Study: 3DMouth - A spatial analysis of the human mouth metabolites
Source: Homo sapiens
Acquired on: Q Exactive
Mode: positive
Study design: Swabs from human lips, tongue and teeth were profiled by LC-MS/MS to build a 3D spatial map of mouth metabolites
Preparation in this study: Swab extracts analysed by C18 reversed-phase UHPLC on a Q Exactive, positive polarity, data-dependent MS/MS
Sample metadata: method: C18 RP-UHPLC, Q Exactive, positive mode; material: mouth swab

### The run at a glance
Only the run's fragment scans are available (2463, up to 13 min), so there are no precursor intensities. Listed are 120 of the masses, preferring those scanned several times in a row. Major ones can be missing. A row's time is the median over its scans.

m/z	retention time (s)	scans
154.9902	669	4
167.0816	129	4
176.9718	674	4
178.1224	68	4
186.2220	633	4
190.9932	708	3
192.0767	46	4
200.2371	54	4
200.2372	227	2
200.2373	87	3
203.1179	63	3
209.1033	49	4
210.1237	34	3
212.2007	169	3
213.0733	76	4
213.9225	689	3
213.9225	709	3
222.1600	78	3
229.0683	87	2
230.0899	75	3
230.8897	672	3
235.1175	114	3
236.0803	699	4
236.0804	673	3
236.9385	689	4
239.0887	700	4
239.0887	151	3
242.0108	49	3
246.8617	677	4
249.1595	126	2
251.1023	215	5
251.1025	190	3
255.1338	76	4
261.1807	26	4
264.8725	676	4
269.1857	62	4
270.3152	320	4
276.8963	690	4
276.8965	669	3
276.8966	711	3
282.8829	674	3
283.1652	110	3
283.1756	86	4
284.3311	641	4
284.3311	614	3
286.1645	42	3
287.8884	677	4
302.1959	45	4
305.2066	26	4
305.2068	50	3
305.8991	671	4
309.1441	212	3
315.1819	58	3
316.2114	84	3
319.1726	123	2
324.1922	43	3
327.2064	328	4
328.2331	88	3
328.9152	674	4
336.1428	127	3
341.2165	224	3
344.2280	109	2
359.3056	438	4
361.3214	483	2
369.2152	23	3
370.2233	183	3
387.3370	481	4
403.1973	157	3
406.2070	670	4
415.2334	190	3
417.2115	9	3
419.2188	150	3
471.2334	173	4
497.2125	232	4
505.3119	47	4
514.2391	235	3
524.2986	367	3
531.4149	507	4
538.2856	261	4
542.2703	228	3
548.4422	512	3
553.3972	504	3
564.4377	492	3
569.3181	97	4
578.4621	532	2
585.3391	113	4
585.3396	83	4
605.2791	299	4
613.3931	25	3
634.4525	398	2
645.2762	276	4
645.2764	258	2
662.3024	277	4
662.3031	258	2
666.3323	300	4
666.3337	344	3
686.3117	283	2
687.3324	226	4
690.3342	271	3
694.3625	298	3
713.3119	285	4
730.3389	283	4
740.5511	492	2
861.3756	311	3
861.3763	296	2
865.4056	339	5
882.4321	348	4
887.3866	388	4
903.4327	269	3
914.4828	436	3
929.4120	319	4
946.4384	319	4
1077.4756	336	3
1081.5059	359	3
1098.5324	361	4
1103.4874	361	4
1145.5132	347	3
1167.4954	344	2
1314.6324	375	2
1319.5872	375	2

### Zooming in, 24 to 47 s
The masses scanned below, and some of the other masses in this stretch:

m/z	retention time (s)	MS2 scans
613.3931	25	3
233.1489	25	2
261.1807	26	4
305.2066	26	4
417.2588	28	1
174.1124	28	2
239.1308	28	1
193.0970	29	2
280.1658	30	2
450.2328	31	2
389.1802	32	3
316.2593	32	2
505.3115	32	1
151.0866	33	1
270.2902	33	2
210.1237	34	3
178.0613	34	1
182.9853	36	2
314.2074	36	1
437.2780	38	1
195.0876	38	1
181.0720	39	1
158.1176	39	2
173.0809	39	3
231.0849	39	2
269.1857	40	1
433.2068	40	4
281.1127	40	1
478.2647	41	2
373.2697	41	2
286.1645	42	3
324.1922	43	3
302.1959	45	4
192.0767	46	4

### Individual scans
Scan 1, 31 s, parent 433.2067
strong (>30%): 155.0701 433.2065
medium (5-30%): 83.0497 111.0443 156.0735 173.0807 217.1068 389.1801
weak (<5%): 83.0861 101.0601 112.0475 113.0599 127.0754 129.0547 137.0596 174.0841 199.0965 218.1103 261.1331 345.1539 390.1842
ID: Tentatively 1,4,7,14,17,20-hexaoxacyclohexacosane-8,13,21,26-tetrone, O=C1CCCCC(=O)OCCOCCOC(=O)CCCCC(=O)OCCOCCO1 (C20H32O10, [M+H]+). Confidence 0.67.
Chance of each structure for C20H32O10 [M+H]+:
- 1,4,7,14,17,20-hexaoxacyclohexacosane-8,13,21,26-tetrone, O=C1CCCCC(=O)OCCOCCOC(=O)CCCCC(=O)OCCOCCO1 (0.67)
- something else (0.33)
Annotated peaks:
- 433.2065: C20H33O10+ precursor
- 389.1801: C18H29O9+ (loss of C2H4O)
- 217.1068: C10H17O5+
- 127.0754: C7H11O2+
- 111.0443: C6H7O2+
- 83.0497: C5H7O+

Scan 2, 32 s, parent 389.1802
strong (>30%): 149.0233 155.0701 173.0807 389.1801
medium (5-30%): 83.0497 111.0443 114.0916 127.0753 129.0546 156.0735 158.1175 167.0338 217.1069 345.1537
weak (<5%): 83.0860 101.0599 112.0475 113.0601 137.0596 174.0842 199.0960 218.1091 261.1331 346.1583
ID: Tentatively 1,4,7,14,17-pentaoxacyclotricosane-8,13,18,23-tetrone, O=C1CCCCC(=O)OCCOC(=O)CCCCC(=O)OCCOCCO1 (C18H28O9, [M+H]+). Confidence 0.65.
Chance of each structure for C18H28O9 [M+H]+:
- 1,4,7,14,17-pentaoxacyclotricosane-8,13,18,23-tetrone, O=C1CCCCC(=O)OCCOC(=O)CCCCC(=O)OCCOCCO1 (0.65)
- something else (0.35)
Annotated peaks:
- 389.1801: C18H29O9+ precursor
- 345.1537: C16H25O8+ (loss of C2H4O)
- 261.1331: C12H21O6+
- 217.1069: C10H17O5+
- 167.0338: C8H7O4+
- 149.0233: C8H5O3+
- 129.0546: C6H9O3+
- 127.0753: C7H11O2+
- 111.0443: C6H7O2+
- 83.0497: C5H7O+

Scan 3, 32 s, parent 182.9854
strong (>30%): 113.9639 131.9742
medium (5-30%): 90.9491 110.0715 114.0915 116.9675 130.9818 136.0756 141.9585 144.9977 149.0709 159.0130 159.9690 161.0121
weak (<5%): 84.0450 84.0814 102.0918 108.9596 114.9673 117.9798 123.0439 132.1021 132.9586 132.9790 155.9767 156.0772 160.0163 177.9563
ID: Likely inorganic or metal-containing ion. Confidence 0.80.

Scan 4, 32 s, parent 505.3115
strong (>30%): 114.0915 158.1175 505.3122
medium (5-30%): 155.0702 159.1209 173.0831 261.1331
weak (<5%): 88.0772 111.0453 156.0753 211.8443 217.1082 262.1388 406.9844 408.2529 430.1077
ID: Tentative composition C24H45N2O9+. Confidence 0.50.
Annotated peaks:
- 505.3122: C24H45N2O9+ precursor
- 261.1331: C12H21O6+
- 158.1175: C8H16NO2+
- 114.0915: C6H12NO+

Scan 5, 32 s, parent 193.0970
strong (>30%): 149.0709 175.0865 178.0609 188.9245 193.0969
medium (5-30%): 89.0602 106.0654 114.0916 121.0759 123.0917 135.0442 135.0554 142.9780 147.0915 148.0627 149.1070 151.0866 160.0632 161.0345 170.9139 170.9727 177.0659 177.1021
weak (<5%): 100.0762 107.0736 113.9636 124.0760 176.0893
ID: Likely formula C10H12N2O2 ([M+H]+, ion C10H13N2O2+).

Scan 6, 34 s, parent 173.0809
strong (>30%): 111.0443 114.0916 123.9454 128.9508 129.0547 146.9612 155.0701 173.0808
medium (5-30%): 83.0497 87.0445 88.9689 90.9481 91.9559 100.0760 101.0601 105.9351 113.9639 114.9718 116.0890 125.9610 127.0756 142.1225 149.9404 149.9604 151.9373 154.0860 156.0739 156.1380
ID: Composition C8H13O4+; not identified further. A better scan would help confirm this. Some main peaks are unassigned, so the spectrum may be mixed.

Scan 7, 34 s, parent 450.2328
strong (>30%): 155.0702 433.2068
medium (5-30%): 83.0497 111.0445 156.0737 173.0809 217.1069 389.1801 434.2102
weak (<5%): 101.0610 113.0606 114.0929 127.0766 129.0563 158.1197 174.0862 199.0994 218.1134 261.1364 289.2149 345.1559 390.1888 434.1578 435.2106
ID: [M+NH4]+ of C20H32O10, probably 1,4,7,14,17,20-hexaoxacyclohexacosane-8,13,21,26-tetrone, O=C1CCCCC(=O)OCCOCCOC(=O)CCCCC(=O)OCCOCCO1. Confidence 0.74.
Chance of each structure for C20H32O10 [M+NH4]+:
- 1,4,7,14,17,20-hexaoxacyclohexacosane-8,13,21,26-tetrone, O=C1CCCCC(=O)OCCOCCOC(=O)CCCCC(=O)OCCOCCO1 (0.74)
- something else (0.26)
Annotated peaks:
- 433.2068: C20H33O10+ (loss of NH3)
- 389.1801: C18H29O9+ (loss of C2H7NO)
- 217.1069: C10H17O5+
- 111.0445: C6H7O2+
- 83.0497: C5H7O+

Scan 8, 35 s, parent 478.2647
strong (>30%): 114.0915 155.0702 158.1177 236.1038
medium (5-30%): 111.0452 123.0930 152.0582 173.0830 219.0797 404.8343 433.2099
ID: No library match. No formula scored well. By mass alone: 123.0930 C7H11N2+, 111.0452 C6H7O2+.

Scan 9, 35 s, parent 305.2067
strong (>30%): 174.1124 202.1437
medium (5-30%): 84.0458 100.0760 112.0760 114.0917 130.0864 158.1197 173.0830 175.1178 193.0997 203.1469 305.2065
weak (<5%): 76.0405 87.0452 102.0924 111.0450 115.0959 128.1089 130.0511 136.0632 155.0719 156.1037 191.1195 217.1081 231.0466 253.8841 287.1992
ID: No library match. Formula candidates: C14H29N2O5+, score 0.72. Top candidate: [M+H]+ of C14H28N2O5. If C14H29N2O5+: fragment formulas: 202.1437 C10H20NO3+, 174.1124 C8H16NO3+, 130.0864 C6H12NO2+, 114.0917 C6H12NO+, 112.0760 C6H10NO+, 100.0760 C5H10NO+, 84.0458 C4H6NO+.

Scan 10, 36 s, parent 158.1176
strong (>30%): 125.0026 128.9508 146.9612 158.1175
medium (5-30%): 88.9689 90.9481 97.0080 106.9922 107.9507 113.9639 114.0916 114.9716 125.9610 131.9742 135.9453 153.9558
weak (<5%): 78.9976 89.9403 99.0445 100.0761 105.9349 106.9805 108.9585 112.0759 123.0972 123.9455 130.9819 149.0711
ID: Composition C8H16NO2+; not identified further. A better scan would help confirm this. Some main peaks are unassigned, so the spectrum may be mixed.

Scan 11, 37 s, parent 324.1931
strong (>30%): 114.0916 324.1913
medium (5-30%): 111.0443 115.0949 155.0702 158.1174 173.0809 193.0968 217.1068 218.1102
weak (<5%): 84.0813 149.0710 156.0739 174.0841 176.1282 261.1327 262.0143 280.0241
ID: Likely formula C16H25N3O4 ([M+H]+, ion C16H26N3O4+). Confidence 0.89.
Annotated peaks:
- 324.1913: C16H26N3O4+ precursor
- 193.0968: C10H13N2O2+
- 176.1282: C8H18NO3+
- 158.1174: C8H16NO2+
- 114.0916: C6H12NO+
- 111.0443: C6H7O2+

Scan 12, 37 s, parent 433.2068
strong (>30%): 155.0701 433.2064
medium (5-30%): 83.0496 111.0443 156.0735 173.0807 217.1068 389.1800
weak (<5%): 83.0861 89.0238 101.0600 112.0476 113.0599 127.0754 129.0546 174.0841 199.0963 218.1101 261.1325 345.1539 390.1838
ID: Tentatively 1,4,7,14,17,20-hexaoxacyclohexacosane-8,13,21,26-tetrone, O=C1CCCCC(=O)OCCOCCOC(=O)CCCCC(=O)OCCOCCO1 (C20H32O10, [M+H]+). Confidence 0.67.
Chance of each structure for C20H32O10 [M+H]+:
- 1,4,7,14,17,20-hexaoxacyclohexacosane-8,13,21,26-tetrone, O=C1CCCCC(=O)OCCOCCOC(=O)CCCCC(=O)OCCOCCO1 (0.67)
- something else (0.33)
Annotated peaks:
- 433.2064: C20H33O10+ precursor
- 389.1800: C18H29O9+ (loss of C2H4O)
- 217.1068: C10H17O5+
- 129.0546: C6H9O3+
- 127.0754: C7H11O2+
- 111.0443: C6H7O2+
- 83.0496: C5H7O+

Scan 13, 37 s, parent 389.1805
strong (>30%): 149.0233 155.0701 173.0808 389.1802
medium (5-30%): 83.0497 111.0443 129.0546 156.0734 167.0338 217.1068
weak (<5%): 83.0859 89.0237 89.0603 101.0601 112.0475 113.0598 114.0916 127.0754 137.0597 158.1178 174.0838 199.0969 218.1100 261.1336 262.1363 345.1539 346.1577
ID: Tentatively 1,4,7,14,17-pentaoxacyclotricosane-8,13,18,23-tetrone, O=C1CCCCC(=O)OCCOC(=O)CCCCC(=O)OCCOCCO1 (C18H28O9, [M+H]+). Confidence 0.65.
Chance of each structure for C18H28O9 [M+H]+:
- 1,4,7,14,17-pentaoxacyclotricosane-8,13,18,23-tetrone, O=C1CCCCC(=O)OCCOC(=O)CCCCC(=O)OCCOCCO1 (0.65)
- something else (0.35)
Annotated peaks:
- 389.1802: C18H29O9+ precursor
- 345.1539: C16H25O8+ (loss of C2H4O)
- 217.1068: C10H17O5+
- 167.0338: C8H7O4+
- 149.0233: C8H5O3+
- 129.0546: C6H9O3+
- 127.0754: C7H11O2+
- 111.0443: C6H7O2+
- 83.0497: C5H7O+

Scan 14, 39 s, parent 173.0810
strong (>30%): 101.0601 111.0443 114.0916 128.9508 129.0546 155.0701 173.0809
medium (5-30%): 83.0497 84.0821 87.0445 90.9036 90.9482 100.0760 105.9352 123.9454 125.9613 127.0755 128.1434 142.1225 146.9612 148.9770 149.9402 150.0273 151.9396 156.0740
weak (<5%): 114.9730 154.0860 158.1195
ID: Tentative composition C8H13O4+. Confidence 0.81.
Annotated peaks:
- 129.0546: C6H9O3+ (loss of C2H4O)
- 127.0755: C7H11O2+ (loss of CH2O2)
- 111.0443: C6H7O2+ (loss of C2H6O2)
- 101.0601: C5H9O2+ (loss of C3H4O2)
- 87.0445: C4H7O2+ (loss of C4H6O2)
- 83.0497: C5H7O+ (loss of C3H6O3)

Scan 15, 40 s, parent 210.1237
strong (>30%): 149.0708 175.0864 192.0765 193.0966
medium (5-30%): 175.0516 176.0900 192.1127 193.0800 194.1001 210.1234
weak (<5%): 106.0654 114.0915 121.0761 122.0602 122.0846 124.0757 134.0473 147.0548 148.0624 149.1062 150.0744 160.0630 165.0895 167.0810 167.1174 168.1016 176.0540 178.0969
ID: Elutes with scan 5, and together they fit one molecule, C10H12N2O2, as [M+H]+ there and [M+NH4]+ here. That would make the ion C10H16N3O2+.

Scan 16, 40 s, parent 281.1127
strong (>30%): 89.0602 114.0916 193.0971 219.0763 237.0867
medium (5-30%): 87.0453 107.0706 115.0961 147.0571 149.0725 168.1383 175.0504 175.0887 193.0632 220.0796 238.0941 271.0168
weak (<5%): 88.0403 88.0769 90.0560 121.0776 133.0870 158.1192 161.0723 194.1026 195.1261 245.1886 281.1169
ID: Tentative composition C13H17N2O5+. A better scan would help confirm this. Confidence 0.64.
Chance of each structure for C13H18N2O6 [M+H-H2O]+:
- Cc1ccc(NC(=O)OCCO)cc1NC(=O)OCCO (0.14)
- something else (0.86)
Annotated peaks:
- 281.1169: C13H17N2O5+ precursor
- 237.0867: C11H13N2O4+ (loss of C2H4O)
- 219.0763: C11H11N2O3+ (loss of C2H6O2)
- 193.0971: C10H13N2O2+ (loss of C3H4O3)
- 175.0504: C9H7N2O2+
- 149.0725: C8H9N2O+
- 147.0571: C8H7N2O+
- 114.0916: C6H12NO+
- 107.0706: C4H11O3+
- 89.0602: C4H9O2+
- 87.0453: C4H7O2+

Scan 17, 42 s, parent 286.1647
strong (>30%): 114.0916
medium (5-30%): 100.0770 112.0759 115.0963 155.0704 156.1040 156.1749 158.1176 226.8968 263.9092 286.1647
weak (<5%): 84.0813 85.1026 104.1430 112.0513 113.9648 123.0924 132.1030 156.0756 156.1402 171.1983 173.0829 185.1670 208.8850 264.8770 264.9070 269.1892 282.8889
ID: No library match. Formula candidates: C14H24NO5+, score 0.34. By mass alone: 156.1749 C10H22N+, 100.0770 C5H10NO+.

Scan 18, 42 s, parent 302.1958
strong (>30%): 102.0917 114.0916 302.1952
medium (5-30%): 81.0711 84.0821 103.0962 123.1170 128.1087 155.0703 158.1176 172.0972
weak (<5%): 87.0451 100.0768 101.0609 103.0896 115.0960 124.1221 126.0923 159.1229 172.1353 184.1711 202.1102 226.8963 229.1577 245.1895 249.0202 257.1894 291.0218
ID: Likely formula C15H27NO5 ([M+H]+, ion C15H28NO5+). A better scan would help confirm this. Confidence 0.75.
Chance of each structure for C15H27NO5 [M+H]+:
- CC1(C)CC(O)CC(C)(C)N1CCOC(=O)CCC(=O)O (0.42)
- something else (0.58)
Annotated peaks:
- 302.1952: C15H28NO5+ precursor
- 172.0972: C8H14NO3+
- 158.1176: C8H16NO2+
- 128.1087: C7H14NO+
- 123.1170: C9H15+
- 114.0916: C6H12NO+
- 102.0917: C5H12NO+
- 84.0821: C5H10N+
- 81.0711: C6H9+

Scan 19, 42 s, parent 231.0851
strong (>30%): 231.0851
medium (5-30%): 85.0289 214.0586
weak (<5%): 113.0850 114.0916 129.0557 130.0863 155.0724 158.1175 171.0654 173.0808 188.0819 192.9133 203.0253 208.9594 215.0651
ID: Likely formula C9H12N4O2 ([M+Na]+, ion C9H12N4NaO2+). A better scan would help confirm this. Confidence 0.80.
Annotated peaks:
- 231.0851: C9H12N4NaO2+ precursor
- 214.0586: C9H9N3NaO2+ (loss of NH3)
- 171.0654: C7H8N4Na+ (loss of C2H4O2)
- 114.0916: C6H12NO+
- 85.0289: C4H5O2+

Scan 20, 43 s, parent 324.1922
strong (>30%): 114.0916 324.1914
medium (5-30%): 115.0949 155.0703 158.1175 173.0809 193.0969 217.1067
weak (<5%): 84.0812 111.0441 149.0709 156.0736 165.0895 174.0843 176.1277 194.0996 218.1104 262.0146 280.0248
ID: Likely formula C16H25N3O4 ([M+H]+, ion C16H26N3O4+). Confidence 0.89.
Annotated peaks:
- 324.1914: C16H26N3O4+ precursor
- 193.0969: C10H13N2O2+
- 176.1277: C8H18NO3+
- 158.1175: C8H16NO2+
- 114.0916: C6H12NO+

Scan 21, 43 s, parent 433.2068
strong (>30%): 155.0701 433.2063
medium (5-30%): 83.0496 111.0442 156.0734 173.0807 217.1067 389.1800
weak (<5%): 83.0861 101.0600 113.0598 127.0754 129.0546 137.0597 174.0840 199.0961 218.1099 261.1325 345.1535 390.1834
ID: Tentatively 1,4,7,14,17,20-hexaoxacyclohexacosane-8,13,21,26-tetrone, O=C1CCCCC(=O)OCCOCCOC(=O)CCCCC(=O)OCCOCCO1 (C20H32O10, [M+H]+). Confidence 0.67.
Chance of each structure for C20H32O10 [M+H]+:
- 1,4,7,14,17,20-hexaoxacyclohexacosane-8,13,21,26-tetrone, O=C1CCCCC(=O)OCCOCCOC(=O)CCCCC(=O)OCCOCCO1 (0.67)
- something else (0.33)
Annotated peaks:
- 433.2063: C20H33O10+ precursor
- 389.1800: C18H29O9+ (loss of C2H4O)
- 217.1067: C10H17O5+
- 127.0754: C7H11O2+
- 111.0442: C6H7O2+
- 83.0496: C5H7O+

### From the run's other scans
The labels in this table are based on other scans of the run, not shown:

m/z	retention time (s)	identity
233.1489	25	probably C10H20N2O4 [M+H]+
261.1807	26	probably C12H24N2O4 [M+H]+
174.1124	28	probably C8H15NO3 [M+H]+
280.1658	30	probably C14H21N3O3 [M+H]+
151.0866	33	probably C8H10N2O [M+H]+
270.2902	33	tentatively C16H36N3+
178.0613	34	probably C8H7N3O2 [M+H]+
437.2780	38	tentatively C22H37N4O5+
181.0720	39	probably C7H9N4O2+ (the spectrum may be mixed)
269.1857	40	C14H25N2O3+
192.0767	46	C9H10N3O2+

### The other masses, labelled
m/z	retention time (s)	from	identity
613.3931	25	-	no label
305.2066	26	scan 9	no label
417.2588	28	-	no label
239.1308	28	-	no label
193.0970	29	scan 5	probably C10H12N2O2 [M+H]+
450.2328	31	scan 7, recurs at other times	likely 1,4,7,14,17,20-hexaoxacyclohexacosane-8,13,21,26-tetrone, C20H32O10 [M+NH4]+, usually a lab contaminant (perhaps background, or a peak's tail)
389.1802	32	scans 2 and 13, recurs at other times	tentatively 1,4,7,14,17-pentaoxacyclotricosane-8,13,18,23-tetrone, C18H28O9 [M+H]+, usually a lab contaminant (perhaps background, or a peak's tail)
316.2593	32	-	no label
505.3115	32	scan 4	tentatively C24H45N2O9+
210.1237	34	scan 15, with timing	probably [M+NH4]+ of the molecule that gives 193.0970 (C10H12N2O2)
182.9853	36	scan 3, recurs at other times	probably an inorganic or metal-containing ion (perhaps background, or a peak's tail)
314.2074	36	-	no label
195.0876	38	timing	probably [M+NH4]+ of the molecule that gives 178.0613 (C8H7N3O2)
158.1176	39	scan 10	probably C8H16NO2+ (the spectrum may be mixed)
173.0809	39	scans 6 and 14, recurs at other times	probably C8H13O4+ (the spectrum may be mixed) (perhaps background, or a peak's tail)
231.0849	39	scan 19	probably C9H12N4O2 [M+Na]+
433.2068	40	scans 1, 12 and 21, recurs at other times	tentatively 1,4,7,14,17,20-hexaoxacyclohexacosane-8,13,21,26-tetrone, C20H32O10 [M+H]+, usually a lab contaminant (perhaps background, or a peak's tail)
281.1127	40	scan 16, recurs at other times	tentatively C13H17N2O5+ (perhaps background, or a peak's tail)
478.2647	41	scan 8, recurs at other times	no label (perhaps background, or a peak's tail)
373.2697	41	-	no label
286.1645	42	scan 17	no label
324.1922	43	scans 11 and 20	probably C16H25N3O4 [M+H]+
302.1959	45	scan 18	probably C15H27NO5 [M+H]+

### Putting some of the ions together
- At 29 s, 2 masses probably come from one molecule, C10H12N2O2: 193.0970 [M+H]+ and 210.1237 [M+NH4]+.
- At 34 s, 2 masses probably come from one molecule, C8H7N3O2: 178.0613 [M+H]+ and 195.0876 [M+NH4]+.